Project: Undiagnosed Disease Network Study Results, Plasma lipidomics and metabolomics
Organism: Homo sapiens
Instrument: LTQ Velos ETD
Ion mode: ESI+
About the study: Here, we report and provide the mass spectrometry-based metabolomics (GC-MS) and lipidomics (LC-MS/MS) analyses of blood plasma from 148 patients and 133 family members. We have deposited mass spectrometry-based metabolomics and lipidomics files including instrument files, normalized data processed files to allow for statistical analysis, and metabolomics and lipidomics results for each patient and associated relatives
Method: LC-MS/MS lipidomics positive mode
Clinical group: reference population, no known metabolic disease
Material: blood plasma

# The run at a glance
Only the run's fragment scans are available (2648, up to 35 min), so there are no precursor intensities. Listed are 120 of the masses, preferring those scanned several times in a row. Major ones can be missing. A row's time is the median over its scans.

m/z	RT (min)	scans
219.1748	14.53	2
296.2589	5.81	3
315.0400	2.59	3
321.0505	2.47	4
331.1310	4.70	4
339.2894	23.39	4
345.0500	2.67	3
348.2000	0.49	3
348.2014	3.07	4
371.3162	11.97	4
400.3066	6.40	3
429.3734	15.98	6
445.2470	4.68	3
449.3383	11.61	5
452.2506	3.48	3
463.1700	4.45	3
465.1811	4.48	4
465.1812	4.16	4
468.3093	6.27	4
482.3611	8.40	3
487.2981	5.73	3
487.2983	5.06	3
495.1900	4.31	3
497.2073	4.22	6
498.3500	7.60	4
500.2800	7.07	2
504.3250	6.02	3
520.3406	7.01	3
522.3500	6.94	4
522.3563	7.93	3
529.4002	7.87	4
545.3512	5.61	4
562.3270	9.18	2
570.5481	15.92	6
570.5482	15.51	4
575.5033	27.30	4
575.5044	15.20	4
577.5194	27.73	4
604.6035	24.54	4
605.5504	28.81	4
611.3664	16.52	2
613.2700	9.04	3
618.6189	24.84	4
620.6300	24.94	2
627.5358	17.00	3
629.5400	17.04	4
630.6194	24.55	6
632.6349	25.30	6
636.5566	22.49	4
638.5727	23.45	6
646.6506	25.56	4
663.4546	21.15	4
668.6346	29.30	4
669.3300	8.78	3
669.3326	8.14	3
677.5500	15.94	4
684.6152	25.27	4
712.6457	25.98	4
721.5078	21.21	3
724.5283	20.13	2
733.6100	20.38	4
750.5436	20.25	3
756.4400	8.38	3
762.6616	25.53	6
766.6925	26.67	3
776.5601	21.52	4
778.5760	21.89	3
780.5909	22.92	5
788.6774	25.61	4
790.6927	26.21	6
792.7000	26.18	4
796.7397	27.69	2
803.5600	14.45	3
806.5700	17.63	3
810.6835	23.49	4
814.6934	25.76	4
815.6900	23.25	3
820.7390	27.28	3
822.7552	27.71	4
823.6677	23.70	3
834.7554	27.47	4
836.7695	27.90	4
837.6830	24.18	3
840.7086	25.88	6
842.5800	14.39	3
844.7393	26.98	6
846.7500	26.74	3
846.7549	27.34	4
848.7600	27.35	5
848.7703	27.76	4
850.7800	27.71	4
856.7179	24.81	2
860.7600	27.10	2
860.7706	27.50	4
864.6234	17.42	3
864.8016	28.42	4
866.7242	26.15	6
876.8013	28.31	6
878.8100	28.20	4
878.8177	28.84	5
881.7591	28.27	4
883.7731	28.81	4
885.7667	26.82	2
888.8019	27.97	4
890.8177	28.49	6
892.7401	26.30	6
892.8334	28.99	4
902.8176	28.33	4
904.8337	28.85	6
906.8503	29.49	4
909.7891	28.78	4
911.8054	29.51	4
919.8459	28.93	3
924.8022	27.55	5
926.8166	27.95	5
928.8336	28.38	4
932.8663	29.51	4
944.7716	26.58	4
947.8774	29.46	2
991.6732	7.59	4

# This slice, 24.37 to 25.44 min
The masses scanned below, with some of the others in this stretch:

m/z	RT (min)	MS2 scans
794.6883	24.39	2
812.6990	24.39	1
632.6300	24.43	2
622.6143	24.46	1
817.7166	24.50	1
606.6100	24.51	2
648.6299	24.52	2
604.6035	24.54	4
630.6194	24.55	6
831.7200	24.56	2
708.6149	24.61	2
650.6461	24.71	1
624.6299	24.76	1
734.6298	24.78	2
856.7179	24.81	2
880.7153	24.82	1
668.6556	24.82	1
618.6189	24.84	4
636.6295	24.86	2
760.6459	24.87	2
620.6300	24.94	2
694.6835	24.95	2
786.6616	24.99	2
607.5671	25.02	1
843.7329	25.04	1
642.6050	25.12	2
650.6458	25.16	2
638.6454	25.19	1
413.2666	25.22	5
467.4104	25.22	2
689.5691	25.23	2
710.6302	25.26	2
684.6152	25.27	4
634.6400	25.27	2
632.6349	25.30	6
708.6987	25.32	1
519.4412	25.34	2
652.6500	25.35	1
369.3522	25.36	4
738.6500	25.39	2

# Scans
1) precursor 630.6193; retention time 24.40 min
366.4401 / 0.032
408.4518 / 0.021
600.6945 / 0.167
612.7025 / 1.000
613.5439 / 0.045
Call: Composition C42H80NO2+; not identified further. This scan alone may not settle the call. Much of the strong signal is not assigned to this ion.

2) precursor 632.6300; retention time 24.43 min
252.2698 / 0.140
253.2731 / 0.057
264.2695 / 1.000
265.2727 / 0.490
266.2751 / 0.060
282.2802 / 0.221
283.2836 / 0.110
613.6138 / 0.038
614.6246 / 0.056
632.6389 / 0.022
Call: Likely inorganic or metal-containing ion. This scan alone may not settle the call.

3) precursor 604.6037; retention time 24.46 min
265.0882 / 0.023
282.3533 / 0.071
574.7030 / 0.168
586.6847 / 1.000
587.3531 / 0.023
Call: Ion formula probably C40H78NO2+. Another ion of the same compound would help confirm this. Much of the strong signal is not assigned to this ion.

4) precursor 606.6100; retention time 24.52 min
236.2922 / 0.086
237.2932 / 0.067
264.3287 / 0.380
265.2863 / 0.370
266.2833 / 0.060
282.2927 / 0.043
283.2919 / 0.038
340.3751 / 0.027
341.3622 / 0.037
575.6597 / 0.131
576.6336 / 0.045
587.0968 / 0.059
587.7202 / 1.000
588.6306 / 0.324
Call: Ion formula probably C40H78NO2+. What was isolated is the M+2 isotope of that ion.

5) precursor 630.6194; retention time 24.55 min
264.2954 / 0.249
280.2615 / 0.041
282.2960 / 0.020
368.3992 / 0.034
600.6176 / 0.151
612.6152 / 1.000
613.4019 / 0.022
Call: Ion formula probably C42H80NO2+. This scan alone may not settle the call.

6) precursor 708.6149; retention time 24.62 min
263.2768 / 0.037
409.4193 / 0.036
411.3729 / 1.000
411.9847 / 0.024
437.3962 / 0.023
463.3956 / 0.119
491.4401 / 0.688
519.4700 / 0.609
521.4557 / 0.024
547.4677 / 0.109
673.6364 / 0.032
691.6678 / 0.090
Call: Composition C43H82NO6+; not identified further. This scan alone may not settle the call. Much of the strong signal is not assigned to this ion.

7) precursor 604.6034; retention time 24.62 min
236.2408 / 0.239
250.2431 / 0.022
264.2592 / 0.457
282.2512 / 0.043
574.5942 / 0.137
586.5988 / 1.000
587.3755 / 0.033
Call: Composition C40H78NO2+; not identified further. This scan alone may not settle the call.

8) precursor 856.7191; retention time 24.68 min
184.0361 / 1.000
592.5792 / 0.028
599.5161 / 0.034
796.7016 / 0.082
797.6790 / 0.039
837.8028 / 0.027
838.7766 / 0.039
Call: Ion formula probably C50H99NO7P+. This scan alone may not settle the call.

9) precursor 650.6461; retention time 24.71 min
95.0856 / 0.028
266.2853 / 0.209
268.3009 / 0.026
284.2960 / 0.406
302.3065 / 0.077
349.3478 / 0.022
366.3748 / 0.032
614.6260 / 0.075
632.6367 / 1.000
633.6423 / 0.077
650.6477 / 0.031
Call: Tentatively the lipid Cer 42:1;O2 (C42H83NO3, [M+H]+).
Peak formulas, by exact mass:
  266.2853 = C18H36N+
  284.2960 = C18H38NO+
  302.3065 = C18H40NO2+
  614.6260 = C42H80NO+ (loss of 2 H2O)
  632.6367 = C42H82NO2+ (loss of H2O)
  650.6477 = C42H84NO3+ precursor

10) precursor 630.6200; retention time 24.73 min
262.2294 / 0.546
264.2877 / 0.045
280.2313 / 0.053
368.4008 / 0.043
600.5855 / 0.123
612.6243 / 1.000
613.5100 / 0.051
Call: Ion formula probably C42H80NO2+. This scan alone may not settle the call. Much of the strong signal is not assigned to this ion.

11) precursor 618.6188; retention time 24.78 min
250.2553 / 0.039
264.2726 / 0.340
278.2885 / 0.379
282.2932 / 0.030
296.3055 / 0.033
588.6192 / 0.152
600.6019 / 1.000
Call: Ion formula probably C41H80NO2+.

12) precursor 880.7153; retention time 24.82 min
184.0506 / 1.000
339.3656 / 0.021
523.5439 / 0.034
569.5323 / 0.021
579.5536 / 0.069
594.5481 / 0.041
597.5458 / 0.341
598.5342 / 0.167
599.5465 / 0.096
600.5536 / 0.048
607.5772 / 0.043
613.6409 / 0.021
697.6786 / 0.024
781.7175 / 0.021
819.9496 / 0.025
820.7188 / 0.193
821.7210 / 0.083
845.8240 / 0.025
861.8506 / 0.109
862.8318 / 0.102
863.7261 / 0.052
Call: Likely the lipid PC O-44:4 (C52H98NO7P, [M+H]+). This scan alone may not settle the call.
Peak formulas, by exact mass:
  579.5536 = C41H71O+
  594.5481 = C37H72NO4+
  598.5342 = C36H73NO3P+

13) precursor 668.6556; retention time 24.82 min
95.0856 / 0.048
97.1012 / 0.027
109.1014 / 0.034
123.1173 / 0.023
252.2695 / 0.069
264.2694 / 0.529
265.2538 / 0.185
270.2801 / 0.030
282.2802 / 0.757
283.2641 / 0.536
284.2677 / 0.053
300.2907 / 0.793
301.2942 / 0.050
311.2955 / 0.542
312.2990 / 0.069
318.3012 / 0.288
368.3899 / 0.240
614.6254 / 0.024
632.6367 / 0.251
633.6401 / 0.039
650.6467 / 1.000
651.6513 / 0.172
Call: Likely the lipid Cer 42:0;O3 (C42H85NO4, [M+H]+).
Peak formulas, by exact mass:
  95.0856 = C7H11+
  252.2695 = C17H34N+
  264.2694 = C18H34N+
  265.2538 = C18H33O+
  282.2802 = C18H36NO+
  283.2641 = C18H35O2+
  300.2907 = C18H38NO2+
  311.2955 = C20H39O2+
  318.3012 = C18H40NO3+
  368.3899 = C24H50NO+
  632.6367 = C42H82NO2+ (loss of 2 H2O)
  650.6467 = C42H84NO3+ (loss of H2O)

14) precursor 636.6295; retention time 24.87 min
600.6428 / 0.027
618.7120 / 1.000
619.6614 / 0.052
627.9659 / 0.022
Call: Ion formula probably C41H82NO3+. Much of the strong signal is not assigned to this ion.

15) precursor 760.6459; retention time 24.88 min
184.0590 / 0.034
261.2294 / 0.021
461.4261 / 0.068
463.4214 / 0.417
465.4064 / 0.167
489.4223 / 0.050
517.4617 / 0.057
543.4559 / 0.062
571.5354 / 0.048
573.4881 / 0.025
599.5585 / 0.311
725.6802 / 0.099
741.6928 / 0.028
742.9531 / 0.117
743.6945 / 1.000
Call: Composition C47H86NO6+; not identified further. This scan alone may not settle the call. Much of the strong signal is not assigned to this ion.

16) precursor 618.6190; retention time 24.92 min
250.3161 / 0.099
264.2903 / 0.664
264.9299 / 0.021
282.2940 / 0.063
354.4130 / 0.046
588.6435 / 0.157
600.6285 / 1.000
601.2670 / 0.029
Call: Composition C41H80NO2+; not identified further. This scan alone may not settle the call. Much of the strong signal is not assigned to this ion.

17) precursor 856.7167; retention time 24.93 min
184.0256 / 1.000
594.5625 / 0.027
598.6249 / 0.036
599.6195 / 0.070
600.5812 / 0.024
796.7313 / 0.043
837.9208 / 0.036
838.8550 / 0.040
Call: Ion formula probably C50H99NO7P+. This scan alone may not settle the call.

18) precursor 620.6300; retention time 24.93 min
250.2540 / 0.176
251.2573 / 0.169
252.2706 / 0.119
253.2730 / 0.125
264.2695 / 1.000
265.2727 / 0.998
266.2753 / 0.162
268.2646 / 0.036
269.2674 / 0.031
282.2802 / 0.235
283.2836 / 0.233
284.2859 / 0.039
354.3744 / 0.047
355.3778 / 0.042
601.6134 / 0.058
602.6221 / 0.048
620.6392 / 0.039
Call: Likely inorganic or metal-containing ion. This scan alone may not settle the call.

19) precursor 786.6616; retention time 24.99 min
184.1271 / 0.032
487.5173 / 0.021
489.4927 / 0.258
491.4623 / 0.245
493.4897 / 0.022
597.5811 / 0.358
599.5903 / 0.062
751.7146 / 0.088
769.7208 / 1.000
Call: Composition C49H88NO6+; not identified further. This scan alone may not settle the call. Much of the strong signal is not assigned to this ion.

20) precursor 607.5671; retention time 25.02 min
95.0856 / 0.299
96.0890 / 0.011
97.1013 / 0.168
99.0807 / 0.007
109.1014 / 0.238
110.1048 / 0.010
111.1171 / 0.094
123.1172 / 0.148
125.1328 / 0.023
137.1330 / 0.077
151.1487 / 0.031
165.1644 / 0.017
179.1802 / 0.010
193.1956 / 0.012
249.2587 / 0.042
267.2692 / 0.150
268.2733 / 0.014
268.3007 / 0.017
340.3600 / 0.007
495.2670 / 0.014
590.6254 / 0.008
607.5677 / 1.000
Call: Composition C39H75O4+; not identified further.
Peak formulas, by exact mass:
  95.0856 = C7H11+
  97.1013 = C7H13+
  109.1014 = C8H13+
  111.1171 = C8H15+
  123.1172 = C9H15+
  125.1328 = C9H17+
  137.1330 = C10H17+
  151.1487 = C11H19+
  165.1644 = C12H21+
  249.2587 = C18H33+
  267.2692 = C18H35O+
  607.5677 = C39H75O4+ precursor

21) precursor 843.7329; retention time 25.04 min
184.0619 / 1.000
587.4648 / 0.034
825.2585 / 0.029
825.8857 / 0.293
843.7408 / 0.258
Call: Likely the lipid SM 44:1;O2 (C49H99N2O6P, [M+H]+). This scan alone may not settle the call.

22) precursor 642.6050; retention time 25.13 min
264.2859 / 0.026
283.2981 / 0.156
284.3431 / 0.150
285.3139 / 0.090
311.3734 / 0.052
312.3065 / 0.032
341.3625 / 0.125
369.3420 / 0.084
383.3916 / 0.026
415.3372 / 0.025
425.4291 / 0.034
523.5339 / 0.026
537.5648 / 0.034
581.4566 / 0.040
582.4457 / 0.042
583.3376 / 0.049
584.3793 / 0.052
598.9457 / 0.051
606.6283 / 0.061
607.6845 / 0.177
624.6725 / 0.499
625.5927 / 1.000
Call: Ion formula probably C39H80NO5+. This scan alone may not settle the call.

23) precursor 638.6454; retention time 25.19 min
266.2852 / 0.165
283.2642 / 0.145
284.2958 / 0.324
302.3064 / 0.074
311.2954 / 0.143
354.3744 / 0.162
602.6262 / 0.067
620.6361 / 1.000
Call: Likely the lipid Cer 41:0;O2 (C41H83NO3, [M+H]+).
Peak formulas, by exact mass:
  266.2852 = C18H36N+
  283.2642 = C18H35O2+
  284.2958 = C18H38NO+
  302.3064 = C18H40NO2+
  311.2954 = C20H39O2+
  354.3744 = C23H48NO+
  602.6262 = C41H80NO+ (loss of 2 H2O)
  620.6361 = C41H82NO2+ (loss of H2O)

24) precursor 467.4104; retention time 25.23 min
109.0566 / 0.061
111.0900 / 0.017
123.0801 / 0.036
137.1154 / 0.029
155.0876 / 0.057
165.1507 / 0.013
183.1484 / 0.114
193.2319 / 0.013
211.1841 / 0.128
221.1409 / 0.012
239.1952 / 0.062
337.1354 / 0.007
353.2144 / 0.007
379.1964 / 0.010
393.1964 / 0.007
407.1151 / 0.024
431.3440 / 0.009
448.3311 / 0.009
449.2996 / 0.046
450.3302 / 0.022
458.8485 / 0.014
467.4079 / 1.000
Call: Ion formula probably C29H55O4+. This scan alone may not settle the call.

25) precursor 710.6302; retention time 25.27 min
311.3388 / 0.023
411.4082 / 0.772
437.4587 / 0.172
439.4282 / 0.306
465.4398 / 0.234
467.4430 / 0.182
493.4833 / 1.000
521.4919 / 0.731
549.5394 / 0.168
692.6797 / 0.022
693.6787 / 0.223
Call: Composition C43H84NO6+; not identified further. This scan alone may not settle the call.

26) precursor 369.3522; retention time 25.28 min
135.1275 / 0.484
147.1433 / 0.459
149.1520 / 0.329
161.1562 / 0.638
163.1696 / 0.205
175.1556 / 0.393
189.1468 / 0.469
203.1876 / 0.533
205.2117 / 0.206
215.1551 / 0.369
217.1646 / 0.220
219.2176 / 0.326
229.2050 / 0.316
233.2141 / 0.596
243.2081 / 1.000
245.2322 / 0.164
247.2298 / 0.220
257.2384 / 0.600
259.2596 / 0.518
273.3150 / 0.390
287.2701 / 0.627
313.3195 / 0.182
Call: Ion formula probably C27H45+. This scan alone may not settle the call. Much of the strong signal is not assigned to this ion.

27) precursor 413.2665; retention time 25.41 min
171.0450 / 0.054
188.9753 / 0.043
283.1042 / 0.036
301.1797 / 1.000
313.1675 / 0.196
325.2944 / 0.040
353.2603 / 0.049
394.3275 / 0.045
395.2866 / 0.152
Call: Ion formula probably C24H38NaO4+. This scan alone may not settle the call.
Peak formulas, by exact mass:
  171.0450 = C11H7O2+
  301.1797 = C19H25O3+

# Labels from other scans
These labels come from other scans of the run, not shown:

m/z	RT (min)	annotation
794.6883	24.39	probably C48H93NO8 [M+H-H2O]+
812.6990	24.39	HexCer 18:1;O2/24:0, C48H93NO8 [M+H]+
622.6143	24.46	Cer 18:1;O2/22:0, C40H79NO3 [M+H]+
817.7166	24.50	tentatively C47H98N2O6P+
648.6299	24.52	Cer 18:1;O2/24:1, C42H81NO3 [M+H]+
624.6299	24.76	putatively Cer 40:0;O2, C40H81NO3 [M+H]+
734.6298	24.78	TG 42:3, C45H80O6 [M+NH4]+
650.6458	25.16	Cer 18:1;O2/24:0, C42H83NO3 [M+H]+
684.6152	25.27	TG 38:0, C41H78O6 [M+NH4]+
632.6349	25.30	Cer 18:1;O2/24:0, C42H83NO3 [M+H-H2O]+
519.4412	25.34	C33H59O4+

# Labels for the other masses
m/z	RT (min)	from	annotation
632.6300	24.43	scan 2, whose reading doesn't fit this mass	unlabelled
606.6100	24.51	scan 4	perhaps an isotope peak of C40H78NO2+
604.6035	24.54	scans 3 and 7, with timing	probably [M+H-H2O]+ of the molecule that gives 622.6143 (Cer 18:1;O2/22:0)
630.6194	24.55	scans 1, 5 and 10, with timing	probably [M+H-H2O]+ of the molecule that gives 648.6299 (Cer 18:1;O2/24:1)
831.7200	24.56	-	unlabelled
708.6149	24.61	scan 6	probably C43H82NO6+ (the spectrum may be mixed)
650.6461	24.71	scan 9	tentatively Cer 42:1;O2, C42H83NO3 [M+H]+
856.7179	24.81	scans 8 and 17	tentatively C50H99NO7P+
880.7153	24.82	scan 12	likely PC O-44:4, C52H98NO7P [M+H]+
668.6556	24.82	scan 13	likely Cer 42:0;O3, C42H85NO4 [M+H]+
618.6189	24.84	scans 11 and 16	tentatively C41H80NO2+
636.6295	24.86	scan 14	tentatively C41H82NO3+ (the spectrum may be mixed)
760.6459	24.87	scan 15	probably C47H86NO6+ (the spectrum may be mixed)
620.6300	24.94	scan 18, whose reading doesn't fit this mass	unlabelled
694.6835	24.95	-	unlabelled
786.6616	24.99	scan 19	probably C49H88NO6+ (the spectrum may be mixed)
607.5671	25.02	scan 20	C39H75O4+
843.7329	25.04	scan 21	likely SM 44:1;O2, C49H99N2O6P [M+H]+
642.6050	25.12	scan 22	tentatively C39H80NO5+
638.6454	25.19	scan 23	likely Cer 41:0;O2, C41H83NO3 [M+H]+
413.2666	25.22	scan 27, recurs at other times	tentatively C24H38NaO4+ (perhaps background, or a peak's tail)
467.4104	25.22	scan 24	tentatively C29H55O4+
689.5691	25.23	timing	probably [M+Na]+ of the molecule that gives 684.6152 (TG 38:0)
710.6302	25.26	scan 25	probably C43H84NO6+
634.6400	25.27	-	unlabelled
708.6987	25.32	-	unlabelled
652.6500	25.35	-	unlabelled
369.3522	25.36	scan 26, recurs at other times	tentatively C27H45+ (the spectrum may be mixed) (perhaps background, or a peak's tail)
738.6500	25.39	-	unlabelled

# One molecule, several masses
- At 24.46 min, 2 masses probably come from one molecule, Cer 18:1;O2/22:0 (C40H79NO3): 622.6143 [M+H]+ and 604.6035 [M+H-H2O]+.
- At 24.52 min, 2 masses probably come from one molecule, Cer 18:1;O2/24:1 (C42H81NO3): 648.6299 [M+H]+ and 630.6194 [M+H-H2O]+.
- At 25.27 min, 2 masses probably come from one molecule, TG 38:0 (C41H78O6): 684.6152 [M+NH4]+ and 689.5691 [M+Na]+.